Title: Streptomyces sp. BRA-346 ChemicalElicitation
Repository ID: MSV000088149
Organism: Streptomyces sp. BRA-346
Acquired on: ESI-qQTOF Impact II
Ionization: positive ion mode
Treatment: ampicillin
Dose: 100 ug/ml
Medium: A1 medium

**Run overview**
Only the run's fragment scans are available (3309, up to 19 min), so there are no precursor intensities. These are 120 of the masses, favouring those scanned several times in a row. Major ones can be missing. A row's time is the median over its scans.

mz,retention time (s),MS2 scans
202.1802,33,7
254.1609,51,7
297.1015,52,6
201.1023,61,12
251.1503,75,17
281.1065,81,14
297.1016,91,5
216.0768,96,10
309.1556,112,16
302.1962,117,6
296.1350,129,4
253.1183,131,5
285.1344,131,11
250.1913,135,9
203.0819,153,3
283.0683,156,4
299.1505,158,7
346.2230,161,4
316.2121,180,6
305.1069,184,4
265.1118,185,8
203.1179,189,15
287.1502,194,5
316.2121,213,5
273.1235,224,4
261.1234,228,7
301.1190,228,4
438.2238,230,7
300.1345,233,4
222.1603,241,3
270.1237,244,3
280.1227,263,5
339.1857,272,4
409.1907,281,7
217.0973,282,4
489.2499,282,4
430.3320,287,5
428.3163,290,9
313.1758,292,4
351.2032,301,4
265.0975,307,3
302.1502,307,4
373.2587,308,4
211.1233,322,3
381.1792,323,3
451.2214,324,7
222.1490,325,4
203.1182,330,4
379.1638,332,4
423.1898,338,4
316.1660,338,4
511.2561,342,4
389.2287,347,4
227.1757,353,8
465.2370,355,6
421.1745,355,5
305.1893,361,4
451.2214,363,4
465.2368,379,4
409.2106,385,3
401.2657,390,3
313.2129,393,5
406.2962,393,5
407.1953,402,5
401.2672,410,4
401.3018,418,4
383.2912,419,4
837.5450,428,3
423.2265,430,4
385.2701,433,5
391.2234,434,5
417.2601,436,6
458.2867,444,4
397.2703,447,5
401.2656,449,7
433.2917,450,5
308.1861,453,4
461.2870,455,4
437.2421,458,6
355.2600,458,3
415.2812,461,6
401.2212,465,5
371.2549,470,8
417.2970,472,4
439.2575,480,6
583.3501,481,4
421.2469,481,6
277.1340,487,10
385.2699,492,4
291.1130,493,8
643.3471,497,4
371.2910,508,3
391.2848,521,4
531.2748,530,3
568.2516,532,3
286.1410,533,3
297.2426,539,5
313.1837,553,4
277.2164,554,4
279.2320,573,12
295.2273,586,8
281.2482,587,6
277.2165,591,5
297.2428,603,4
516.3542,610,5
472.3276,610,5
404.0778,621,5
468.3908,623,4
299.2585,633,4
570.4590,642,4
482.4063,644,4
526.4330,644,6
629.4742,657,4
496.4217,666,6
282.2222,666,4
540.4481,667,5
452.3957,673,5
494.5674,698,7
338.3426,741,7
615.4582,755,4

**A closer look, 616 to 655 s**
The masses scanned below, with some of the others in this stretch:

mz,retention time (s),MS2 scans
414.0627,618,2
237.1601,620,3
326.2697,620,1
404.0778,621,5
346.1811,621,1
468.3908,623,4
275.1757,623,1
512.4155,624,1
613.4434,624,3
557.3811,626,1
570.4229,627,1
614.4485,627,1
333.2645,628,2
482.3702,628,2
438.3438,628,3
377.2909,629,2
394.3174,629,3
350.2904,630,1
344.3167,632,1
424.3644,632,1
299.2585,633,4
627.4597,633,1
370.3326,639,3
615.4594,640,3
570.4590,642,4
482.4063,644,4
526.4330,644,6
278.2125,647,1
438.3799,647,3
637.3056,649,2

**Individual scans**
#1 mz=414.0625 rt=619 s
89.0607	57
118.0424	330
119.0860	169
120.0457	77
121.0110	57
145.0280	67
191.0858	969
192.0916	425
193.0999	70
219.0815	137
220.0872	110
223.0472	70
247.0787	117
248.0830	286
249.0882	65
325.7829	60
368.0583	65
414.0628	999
Small ions: 119.0860 C9H11+, 89.0607 C4H9O2+. No confident formula. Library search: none.

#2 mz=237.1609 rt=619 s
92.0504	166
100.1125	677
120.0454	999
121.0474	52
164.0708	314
Level 2: Procaine | C13H20N2O2 | [M+H]+ | CCN(CC)CCOC(=O)c1ccc(N)cc1. (Benzenoids > Benzene and substituted derivatives).
Peak formulas, by exact mass:
- 164.0708 = C9H10NO2+ (*CCOC(=O)c1ccc(N)cc1)
- 120.0454 = C7H6NO+ (*C(=O)c1ccc(N)cc1)
- 100.1125 = C6H14N+
- 92.0504 = C6H6N+

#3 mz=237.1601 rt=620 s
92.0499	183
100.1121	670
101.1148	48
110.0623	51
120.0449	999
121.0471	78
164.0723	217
Neutral formula C13H20N2O2 ([M+H]+); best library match Procaine, SMILES CCN(CC)CCOC(=O)c1ccc(N)cc1. Class: Benzenoids / Benzene and substituted derivatives.
Peak formulas, by exact mass:
- 164.0723 = C9H10NO2+ (*CCOC(=O)c1ccc(N)cc1)
- 120.0449 = C7H6NO+ (*C(=O)c1ccc(N)cc1)
- 100.1121 = C6H14N+
- 92.0499 = C6H6N+

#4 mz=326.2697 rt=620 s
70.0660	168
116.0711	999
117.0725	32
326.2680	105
The ion is C19H36NO3+. Class: Carboxylic acids and derivatives.
Peak formulas, by exact mass:
- 326.2680 = C19H36NO3+ (precursor)
- 116.0711 = C5H10NO2+
- 70.0660 = C4H8N+
Candidates, with the chance of each:
- 1-tetradecanoylpyrrolidine-2-carboxylic acid, CCCCCCCCCCCCCC(=O)N1CCCC1C(=O)O as [M+H]+, p=0.45
- Ser-C16:0, CCCCCCCCCCCCCCCC(=O)NC(CO)C(=O)O as [M+H-H2O]+, p=0.09
- other, p=0.46

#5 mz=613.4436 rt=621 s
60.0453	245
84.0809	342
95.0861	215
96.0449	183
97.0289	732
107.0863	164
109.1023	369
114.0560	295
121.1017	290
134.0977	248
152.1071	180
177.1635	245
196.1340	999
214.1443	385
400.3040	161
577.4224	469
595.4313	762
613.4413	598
Best ion formula, uncertain: C33H61N2O8+.
Peak formulas, by exact mass:
- 613.4413 = C33H61N2O8+ (precursor)
- 595.4313 = C33H59N2O7+ loss of H2O
- 577.4224 = C33H57N2O6+ loss of 2 H2O
- 214.1443 = C11H20NO3+
- 196.1340 = C11H18NO2+
- 152.1071 = C9H14NO+
- 134.0977 = C9H12N+
- 121.1017 = C9H13+
- 114.0560 = C5H8NO2+
- 109.1023 = C8H13+
- 107.0863 = C8H11+
- 97.0289 = C5H5O2+
- 96.0449 = C5H6NO+
- 95.0861 = C7H11+
- 84.0809 = C5H10N+
- 60.0453 = C2H6NO+

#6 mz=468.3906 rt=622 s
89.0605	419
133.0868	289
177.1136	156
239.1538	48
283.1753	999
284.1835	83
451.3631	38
Likely formula C24H50O7 ([M+NH4]+, ion C24H54NO7+). Class: Organooxygen compounds.
Peak formulas, by exact mass:
- 283.1753 = C12H27O7+
Candidates for C24H50O7 [M+NH4]+, with the chance of each:
- Hexaethylene glycol monododecyl ether, CCCCCCCCCCCCOCCOCCOCCOCCOCCOCCO, p=0.45
- CCCCCCCCCCC(C)OCCOCCOCCOCCOCCOCCO (in silico), p=0.04
- CCCCCCCC(CCCC)OCCOCCOCCOCCOCCOCCO, p=0.03
- other, p=0.48

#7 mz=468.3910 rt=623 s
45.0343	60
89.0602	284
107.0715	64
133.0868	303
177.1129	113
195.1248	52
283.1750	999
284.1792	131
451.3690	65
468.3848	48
Likely formula C24H50O7 ([M+NH4]+, ion C24H54NO7+). Class: Organooxygen compounds.
Peak formulas, by exact mass:
- 283.1750 = C12H27O7+
- 107.0715 = C4H11O3+
- 45.0343 = C2H5O+
Candidates for C24H50O7 [M+NH4]+, with the chance of each:
- Hexaethylene glycol monododecyl ether, CCCCCCCCCCCCOCCOCCOCCOCCOCCOCCO, p=0.45
- CCCCCCCCCCC(C)OCCOCCOCCOCCOCCOCCO (in silico), p=0.04
- CCCCCCCC(CCCC)OCCOCCOCCOCCOCCOCCO, p=0.03
- other, p=0.48

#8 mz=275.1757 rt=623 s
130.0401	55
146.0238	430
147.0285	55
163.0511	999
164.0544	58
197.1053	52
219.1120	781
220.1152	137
Likely formula C16H22N2O2 ([M+H]+, ion C16H23N2O2+).
Peak formulas, by exact mass:
- 163.0511 = C8H7N2O2+

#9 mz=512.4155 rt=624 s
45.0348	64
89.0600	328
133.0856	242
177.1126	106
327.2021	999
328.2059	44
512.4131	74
Likely formula C26H54O8 ([M+NH4]+, ion C26H58NO8+). Class: Organooxygen compounds.
Peak formulas, by exact mass:
- 512.4131 = C26H58NO8+ (precursor)
- 327.2021 = C14H31O8+
- 177.1126 = C8H17O4+
- 133.0856 = C6H13O3+
- 89.0600 = C4H9O2+
Candidates for C26H54O8 [M+NH4]+, with the chance of each:
- Dodecylheptaglycol, CCCCCCCCCCCCOCCOCCOCCOCCOCCOCCOCCO, p=0.18
- CCCCCCCCCCC(C)OCCOCCOCCOCCOCCOCCOCCO (in silico), p=0.07
- CCCCCCCC(CCCC)OCCOCCOCCOCCOCCOCCOCCO, p=0.06
- other, p=0.69

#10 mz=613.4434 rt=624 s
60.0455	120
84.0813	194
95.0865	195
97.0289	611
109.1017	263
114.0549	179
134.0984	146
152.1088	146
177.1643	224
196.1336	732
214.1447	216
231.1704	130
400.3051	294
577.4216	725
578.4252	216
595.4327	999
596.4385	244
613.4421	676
Best ion formula, uncertain: C33H61N2O8+.
Peak formulas, by exact mass:
- 613.4421 = C33H61N2O8+ (precursor)
- 595.4327 = C33H59N2O7+ loss of H2O
- 577.4216 = C33H57N2O6+ loss of 2 H2O
- 231.1704 = C11H23N2O3+
- 214.1447 = C11H20NO3+
- 196.1336 = C11H18NO2+
- 177.1643 = C13H21+
- 114.0549 = C5H8NO2+
- 109.1017 = C8H13+
- 97.0289 = C5H5O2+
- 95.0865 = C7H11+
- 84.0813 = C5H10N+
- 60.0455 = C2H6NO+

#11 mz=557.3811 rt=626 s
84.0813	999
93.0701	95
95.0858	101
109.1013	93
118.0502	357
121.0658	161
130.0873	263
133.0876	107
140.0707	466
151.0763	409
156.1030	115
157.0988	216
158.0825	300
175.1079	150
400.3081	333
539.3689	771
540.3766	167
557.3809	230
Formula only (level 4): C29H52N2O8, [M+H]+.
Peak formulas, by exact mass:
- 557.3809 = C29H53N2O8+ (precursor)
- 540.3766 = C29H52N2O7+•
- 539.3689 = C29H51N2O7+ loss of H2O
- 400.3081 = C22H42NO5+
- 175.1079 = C7H15N2O3+
- 158.0825 = C7H12NO3+
- 157.0988 = C7H13N2O2+
- 156.1030 = C8H14NO2+
- 151.0763 = C9H11O2+
- 140.0707 = C7H10NO2+
- 130.0873 = C6H12NO2+
- 121.0658 = C8H9O+
- 118.0502 = C4H8NO3+
- 109.1013 = C8H13+
- 95.0858 = C7H11+
- 93.0701 = C7H9+
- 84.0813 = C5H10N+

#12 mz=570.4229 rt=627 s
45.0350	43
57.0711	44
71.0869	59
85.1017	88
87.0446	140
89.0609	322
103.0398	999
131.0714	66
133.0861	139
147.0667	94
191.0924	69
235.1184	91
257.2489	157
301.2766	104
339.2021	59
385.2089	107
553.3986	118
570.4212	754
Tentatively CCCCCCCCCCCCOCCOCCOCCOCCOCCOCCOCCOCC(=O)O or a related isomer (C28H56O10, [M+NH4]+). Class: Carboxylic acids and derivatives.
Peak formulas, by exact mass:
- 570.4212 = C28H60NO10+ (precursor)
- 553.3986 = C28H57O10+ loss of NH3
- 385.2089 = C16H33O10+
- 339.2021 = C15H31O8+
- 301.2766 = C18H37O3+
- 257.2489 = C16H33O2+
- 235.1184 = C10H19O6+
- 191.0924 = C8H15O5+
- 147.0667 = C6H11O4+
- 133.0861 = C6H13O3+
- 131.0714 = C6H11O3+
- 103.0398 = C4H7O3+
- 89.0609 = C4H9O2+
- 87.0446 = C4H7O2+
- 85.1017 = C6H13+
- 57.0711 = C4H9+

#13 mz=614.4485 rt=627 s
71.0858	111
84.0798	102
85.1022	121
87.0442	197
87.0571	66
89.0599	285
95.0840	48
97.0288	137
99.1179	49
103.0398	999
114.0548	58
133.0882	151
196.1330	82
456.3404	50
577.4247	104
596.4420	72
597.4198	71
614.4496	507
The ion is C30H64NO11+.
Peak formulas, by exact mass:
- 614.4496 = C30H64NO11+ (precursor)
- 596.4420 = C30H62NO10+ loss of H2O
- 196.1330 = C11H18NO2+
- 114.0548 = C5H8NO2+
- 103.0398 = C4H7O3+
- 99.1179 = C7H15+
- 97.0288 = C5H5O2+
- 89.0599 = C4H9O2+
- 87.0442 = C4H7O2+
- 85.1022 = C6H13+
- 71.0858 = C5H11+

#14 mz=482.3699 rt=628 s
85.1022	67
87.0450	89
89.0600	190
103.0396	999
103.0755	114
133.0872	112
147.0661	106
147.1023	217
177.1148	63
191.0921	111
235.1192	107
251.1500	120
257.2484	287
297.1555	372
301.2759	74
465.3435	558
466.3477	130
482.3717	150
[M+NH4]+ of C24H48O8; probably 3,6,9,12,15,18-Hexaoxatriacontanoic acid, CCCCCCCCCCCCOCCOCCOCCOCCOCCOCC(=O)O or a near isomer. Class: Carboxylic acids and derivatives.
Peak formulas, by exact mass:
- 482.3717 = C24H52NO8+ (precursor)
- 465.3435 = C24H49O8+ loss of NH3
- 301.2759 = C18H37O3+
- 297.1555 = C12H25O8+
- 257.2484 = C16H33O2+
- 251.1500 = C11H23O6+
- 235.1192 = C10H19O6+
- 191.0921 = C8H15O5+
- 147.1023 = C7H15O3+
- 147.0661 = C6H11O4+
- 133.0872 = C6H13O3+
- 103.0755 = C5H11O2+
- 103.0396 = C4H7O3+
- 89.0600 = C4H9O2+
- 87.0450 = C4H7O2+
- 85.1022 = C6H13+

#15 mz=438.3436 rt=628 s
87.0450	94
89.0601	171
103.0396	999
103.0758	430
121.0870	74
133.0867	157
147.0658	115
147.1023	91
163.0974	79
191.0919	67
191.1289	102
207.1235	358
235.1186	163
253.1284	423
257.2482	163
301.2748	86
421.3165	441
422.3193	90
Likely formula C22H44O7 ([M+NH4]+, ion C22H48NO7+).
Peak formulas, by exact mass:
- 421.3165 = C22H45O7+ loss of NH3
- 301.2748 = C18H37O3+
- 257.2482 = C16H33O2+
- 253.1284 = C10H21O7+
- 235.1186 = C10H19O6+
- 207.1235 = C9H19O5+
- 191.1289 = C9H19O4+
- 191.0919 = C8H15O5+
- 163.0974 = C7H15O4+
- 147.1023 = C7H15O3+
- 147.0658 = C6H11O4+
- 133.0867 = C6H13O3+
- 121.0870 = C5H13O3+
- 103.0758 = C5H11O2+
- 103.0396 = C4H7O3+
- 89.0601 = C4H9O2+
- 87.0450 = C4H7O2+
Candidates for C22H44O7 [M+NH4]+, with the chance of each:
- 3,6,9,12,15-Pentaoxaheptacosanoicacid, CCCCCCCCCCCCOCCOCCOCCOCCOCC(=O)O, p=0.49
- other, p=0.51

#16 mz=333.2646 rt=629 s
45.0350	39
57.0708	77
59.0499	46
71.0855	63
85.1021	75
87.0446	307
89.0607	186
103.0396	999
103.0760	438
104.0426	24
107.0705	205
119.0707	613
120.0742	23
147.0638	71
Likely formula C18H36O5 ([M+H]+, ion C18H37O5+).
Peak formulas, by exact mass:
- 119.0707 = C5H11O3+
- 107.0705 = C4H11O3+
- 103.0760 = C5H11O2+
- 103.0396 = C4H7O3+
- 87.0446 = C4H7O2+
- 85.1021 = C6H13+
- 71.0855 = C5H11+
- 59.0499 = C3H7O+
- 57.0708 = C4H9+

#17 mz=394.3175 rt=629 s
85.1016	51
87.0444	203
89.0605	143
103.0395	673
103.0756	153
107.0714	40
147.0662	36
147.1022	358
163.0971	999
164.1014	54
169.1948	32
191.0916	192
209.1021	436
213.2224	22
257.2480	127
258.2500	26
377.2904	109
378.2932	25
Likely formula C20H40O6 ([M+NH4]+, ion C20H44NO6+).
Peak formulas, by exact mass:
- 377.2904 = C20H41O6+ loss of NH3
- 257.2480 = C16H33O2+
- 209.1021 = C8H17O6+
- 191.0916 = C8H15O5+
- 163.0971 = C7H15O4+
- 147.1022 = C7H15O3+
- 103.0756 = C5H11O2+
- 103.0395 = C4H7O3+
- 89.0605 = C4H9O2+
- 87.0444 = C4H7O2+
- 85.1016 = C6H13+
Candidates for C20H40O6 [M+NH4]+, with the chance of each:
- CCCCCCCCCCCCOC(=O)COCCOCCOCCO (in silico), p=0.10
- 2-[2-[2-(2-dodecoxyethoxy)ethoxy]ethoxy]acetic acid, CCCCCCCCCCCCOCCOCCOCCOCC(=O)O, p=0.04
- other, p=0.86

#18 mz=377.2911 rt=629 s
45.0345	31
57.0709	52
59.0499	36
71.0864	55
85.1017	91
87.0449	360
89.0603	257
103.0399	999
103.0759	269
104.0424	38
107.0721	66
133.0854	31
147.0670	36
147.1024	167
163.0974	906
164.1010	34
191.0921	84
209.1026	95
Elutes with scan 17, and the two masses fit one molecule, C20H40O6, as [M+NH4]+ there and [M+H]+ here. That would make the ion C20H41O6+.
Peak formulas, by exact mass:
- 209.1026 = C8H17O6+
- 191.0921 = C8H15O5+
- 163.0974 = C7H15O4+
- 147.1024 = C7H15O3+
- 103.0759 = C5H11O2+
- 103.0399 = C4H7O3+
- 89.0603 = C4H9O2+
- 87.0449 = C4H7O2+
- 85.1017 = C6H13+
- 71.0864 = C5H11+
- 57.0709 = C4H9+
Candidates for C20H40O6 [M+H]+, with the chance of each:
- 2-[2-[2-(2-dodecoxyethoxy)ethoxy]ethoxy]acetic acid, CCCCCCCCCCCCOCCOCCOCCOCC(=O)O, p=0.23
- other, p=0.77

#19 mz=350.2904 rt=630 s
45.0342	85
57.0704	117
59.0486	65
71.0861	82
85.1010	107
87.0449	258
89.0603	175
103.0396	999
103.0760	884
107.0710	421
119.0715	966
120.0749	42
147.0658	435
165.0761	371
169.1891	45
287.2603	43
Elutes with scan 16, and together they fit one molecule, C18H36O5, as [M+H]+ there and [M+NH4]+ here. So this ion is probably C18H40NO5+.
Peak formulas, by exact mass:
- 287.2603 = C17H35O3+ loss of CH5NO2
- 165.0761 = C6H13O5+
- 147.0658 = C6H11O4+
- 119.0715 = C5H11O3+
- 107.0710 = C4H11O3+
- 103.0760 = C5H11O2+
- 103.0396 = C4H7O3+
- 87.0449 = C4H7O2+
- 85.1010 = C6H13+
- 71.0861 = C5H11+
- 59.0486 = C3H7O+
- 57.0704 = C4H9+
- 45.0342 = C2H5O+

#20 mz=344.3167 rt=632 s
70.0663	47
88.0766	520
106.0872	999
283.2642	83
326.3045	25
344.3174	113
[M+H]+ of C20H41NO3; probably N,N-bis(2-hydroxyethyl)hexadecanamide, CCCCCCCCCCCCCCCC(=O)N(CCO)CCO or a near isomer. Class: Fatty Acyls.
Peak formulas, by exact mass:
- 344.3174 = C20H42NO3+ (precursor)
- 283.2642 = C18H35O2+ loss of C2H7NO
- 106.0872 = C4H12NO2+
- 88.0766 = C4H10NO+
- 70.0663 = C4H8N+

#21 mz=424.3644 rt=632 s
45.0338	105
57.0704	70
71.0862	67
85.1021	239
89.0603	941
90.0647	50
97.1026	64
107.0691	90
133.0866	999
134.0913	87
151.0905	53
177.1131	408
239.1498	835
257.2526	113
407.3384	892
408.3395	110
[M+NH4]+ of C22H46O6; probably Laureth-5, CCCCCCCCCCCCOCCOCCOCCOCCOCCO or a near isomer. Class: Organooxygen compounds.
Peak formulas, by exact mass:
- 407.3384 = C22H47O6+ loss of NH3
- 239.1498 = C10H23O6+
- 97.1026 = C7H13+
- 85.1021 = C6H13+
- 71.0862 = C5H11+
- 57.0704 = C4H9+
- 45.0338 = C2H5O+

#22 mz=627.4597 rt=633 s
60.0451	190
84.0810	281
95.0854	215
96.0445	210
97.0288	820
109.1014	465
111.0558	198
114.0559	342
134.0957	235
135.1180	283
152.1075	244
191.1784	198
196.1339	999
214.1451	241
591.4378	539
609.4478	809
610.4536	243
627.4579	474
Level 4: C34H62N2O8 | [M+H]+.
Peak formulas, by exact mass:
- 627.4579 = C34H63N2O8+ (precursor)
- 609.4478 = C34H61N2O7+ loss of H2O
- 591.4378 = C34H59N2O6+ loss of 2 H2O
- 214.1451 = C11H20NO3+
- 196.1339 = C11H18NO2+
- 152.1075 = C9H14NO+
- 135.1180 = C10H15+
- 114.0559 = C5H8NO2+
- 111.0558 = C5H7N2O+
- 109.1014 = C8H13+
- 97.0288 = C5H5O2+
- 96.0445 = C5H6NO+
- 95.0854 = C7H11+
- 84.0810 = C5H10N+
- 60.0451 = C2H6NO+

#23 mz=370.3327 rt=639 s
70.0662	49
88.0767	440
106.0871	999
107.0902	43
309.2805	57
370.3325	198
C22H43NO3, [M+H]+: FA 18:1 amide of diethanolamine or an isomer (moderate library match). (N-acyl amide).
Peak formulas, by exact mass:
- 370.3325 = C22H44NO3+ (precursor)
- 309.2805 = C20H37O2+ loss of C2H7NO
- 106.0871 = C4H12NO2+
- 88.0767 = C4H10NO+
- 70.0662 = C4H8N+

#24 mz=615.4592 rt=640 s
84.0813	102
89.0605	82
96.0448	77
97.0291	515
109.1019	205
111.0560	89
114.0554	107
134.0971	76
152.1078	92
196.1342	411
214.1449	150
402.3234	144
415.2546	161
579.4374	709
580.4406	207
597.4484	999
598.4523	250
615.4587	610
Best ion formula, uncertain: C33H63N2O8+.
Peak formulas, by exact mass:
- 615.4587 = C33H63N2O8+ (precursor)
- 597.4484 = C33H61N2O7+ loss of H2O
- 579.4374 = C33H59N2O6+ loss of 2 H2O
- 402.3234 = C22H44NO5+
- 214.1449 = C11H20NO3+
- 196.1342 = C11H18NO2+
- 152.1078 = C9H14NO+
- 134.0971 = C9H12N+
- 114.0554 = C5H8NO2+
- 111.0560 = C5H7N2O+
- 109.1019 = C8H13+
- 97.0291 = C5H5O2+
- 96.0448 = C5H6NO+
- 84.0813 = C5H10N+

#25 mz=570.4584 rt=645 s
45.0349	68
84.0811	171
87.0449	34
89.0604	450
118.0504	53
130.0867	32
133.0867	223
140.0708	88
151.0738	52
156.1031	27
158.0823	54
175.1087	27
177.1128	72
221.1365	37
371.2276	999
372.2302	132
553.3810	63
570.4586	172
Likely formula C29H60O9 ([M+NH4]+, ion C29H64NO9+).
Peak formulas, by exact mass:
- 570.4586 = C29H64NO9+ (precursor)
- 371.2276 = C16H35O9+
- 177.1128 = C8H17O4+
- 158.0823 = C7H12NO3+
- 133.0867 = C6H13O3+
- 89.0604 = C4H9O2+
Candidates for C29H60O9 [M+NH4]+, with the chance of each:
- CCCCCCCCCCCC(C)OCCOCCOCCOCCOCCOCCOCCOCCO, p=0.42
- CCCCCCCCCCCCCOCCOCCOCCOCCOCCOCCOCCOCCO, p=0.04
- CCCCCCCCCCC(CC)OCCOCCOCCOCCOCCOCCOCCOCCO (in silico), p=0.03
- other, p=0.51

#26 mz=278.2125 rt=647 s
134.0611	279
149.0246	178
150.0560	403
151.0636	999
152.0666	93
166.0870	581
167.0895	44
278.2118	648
[M+H]+ of C17H27NO2; best candidate, uncertain: 2-Ethylhexyl 4-(dimethylamino)benzoate, CCCCC(CC)COC(=O)c1ccc(N(C)C)cc1. Class: Benzene and substituted derivatives.
Peak formulas, by exact mass:
- 278.2118 = C17H28NO2+ (precursor)
- 166.0870 = C9H12NO2+
- 151.0636 = C8H9NO2+•
- 150.0560 = C8H8NO2+
- 134.0611 = C8H8NO+
Candidates for C17H27NO2 [M+H]+, with the chance of each:
- 2-Ethylhexyl 4-(dimethylamino)benzoate, CCCCC(CC)COC(=O)c1ccc(N(C)C)cc1, p=0.68
- octyl 4-(dimethylamino)benzoate, CCCCCCCCOC(=O)c1ccc(N(C)C)cc1, p=0.08
- other, p=0.24

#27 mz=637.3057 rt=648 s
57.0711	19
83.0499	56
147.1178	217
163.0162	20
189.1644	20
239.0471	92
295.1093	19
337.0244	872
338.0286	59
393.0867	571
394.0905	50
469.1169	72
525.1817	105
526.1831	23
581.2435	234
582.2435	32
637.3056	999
Likely formula C33H50O8P2 ([M+H]+, ion C33H51O8P2+). A better scan would help confirm this.
Peak formulas, by exact mass:
- 637.3056 = C33H51O8P2+ (precursor)
- 581.2435 = C29H43O8P2+ loss of C4H8
- 525.1817 = C25H35O8P2+
- 393.0867 = C15H23O8P2+
- 337.0244 = C11H15O8P2+
- 239.0471 = C11H12O4P+
- 147.1178 = C11H15+
- 83.0499 = C5H7O+
Candidates for C33H50O8P2 [M+H]+, with the chance of each:
- CC(C)(C)c1ccc(OP2(=O)OCC3(CO2)COP(=O)(Oc2ccc(C(C)(C)C)cc2C(C)(C)C)OC3)c(C(C)(C)C)c1, p=0.35
- other, p=0.65

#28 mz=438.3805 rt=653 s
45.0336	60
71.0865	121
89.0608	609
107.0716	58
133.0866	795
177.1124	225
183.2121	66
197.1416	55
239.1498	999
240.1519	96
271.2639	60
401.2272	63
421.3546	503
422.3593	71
Likely formula C23H48O6 ([M+NH4]+, ion C23H52NO6+). Class: Organooxygen compounds.
Peak formulas, by exact mass:
- 421.3546 = C23H49O6+ loss of NH3
- 239.1498 = C10H23O6+
- 183.2121 = C13H27+
- 107.0716 = C4H11O3+
- 71.0865 = C5H11+
- 45.0336 = C2H5O+

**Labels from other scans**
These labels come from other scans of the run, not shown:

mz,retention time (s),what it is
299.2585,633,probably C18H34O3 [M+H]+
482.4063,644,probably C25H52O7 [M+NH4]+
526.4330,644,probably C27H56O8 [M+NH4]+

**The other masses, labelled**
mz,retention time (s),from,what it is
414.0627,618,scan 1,unknown
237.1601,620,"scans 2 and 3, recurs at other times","putatively Procaine, C13H20N2O2 [M+H]+ (perhaps background, or a peak's tail)"
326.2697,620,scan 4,C19H36NO3+
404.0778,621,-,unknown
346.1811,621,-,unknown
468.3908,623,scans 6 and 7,probably C24H50O7 [M+NH4]+
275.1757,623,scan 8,probably C16H22N2O2 [M+H]+
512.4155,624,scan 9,probably C26H54O8 [M+NH4]+
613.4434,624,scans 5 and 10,tentatively C33H61N2O8+
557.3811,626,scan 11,probably C29H52N2O8 [M+H]+
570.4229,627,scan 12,"tentatively CCCCCCCCCCCCOCCOCCOCCOCCOCCOCCOCCOCC(=O)O or an isomer, C28H56O10 [M+NH4]+, usually a lab contaminant"
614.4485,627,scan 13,C30H64NO11+
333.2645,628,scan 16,probably C18H36O5 [M+H]+
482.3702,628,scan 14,"likely 3,6,9,12,15,18-Hexaoxatriacontanoic acid or an isomer, C24H48O8 [M+NH4]+, usually a lab contaminant"
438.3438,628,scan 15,probably C22H44O7 [M+NH4]+
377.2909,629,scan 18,probably C20H40O6 [M+H]+
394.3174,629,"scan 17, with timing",probably [M+NH4]+ of the molecule that gives 377.2909 (C20H40O6)
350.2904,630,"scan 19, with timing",probably [M+NH4]+ of the molecule that gives 333.2645 (C18H36O5)
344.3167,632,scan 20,"likely N,N-bis(2-hydroxyethyl)hexadecanamide or an isomer, C20H41NO3 [M+H]+, usually a lab contaminant"
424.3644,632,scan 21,"likely Laureth-5 or an isomer, C22H46O6 [M+NH4]+, usually a lab contaminant"
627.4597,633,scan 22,probably C34H62N2O8 [M+H]+
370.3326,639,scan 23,"tentatively FA 18:1 amide of diethanolamine or an isomer, C22H43NO3 [M+H]+, usually a lab contaminant"
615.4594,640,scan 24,tentatively C33H63N2O8+
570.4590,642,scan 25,probably C29H60O9 [M+NH4]+
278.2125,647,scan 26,"tentatively 2-Ethylhexyl 4-(dimethylamino)benzoate, C17H27NO2 [M+H]+"
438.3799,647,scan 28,probably C23H48O6 [M+NH4]+
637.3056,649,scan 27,probably C33H50O8P2 [M+H]+

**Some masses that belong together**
- At 628 s, 2 masses probably come from one molecule, C18H36O5: 333.2645 [M+H]+ and 350.2904 [M+NH4]+.
- At 629 s, 2 masses probably come from one molecule, C20H40O6: 377.2909 [M+H]+ and 394.3174 [M+NH4]+.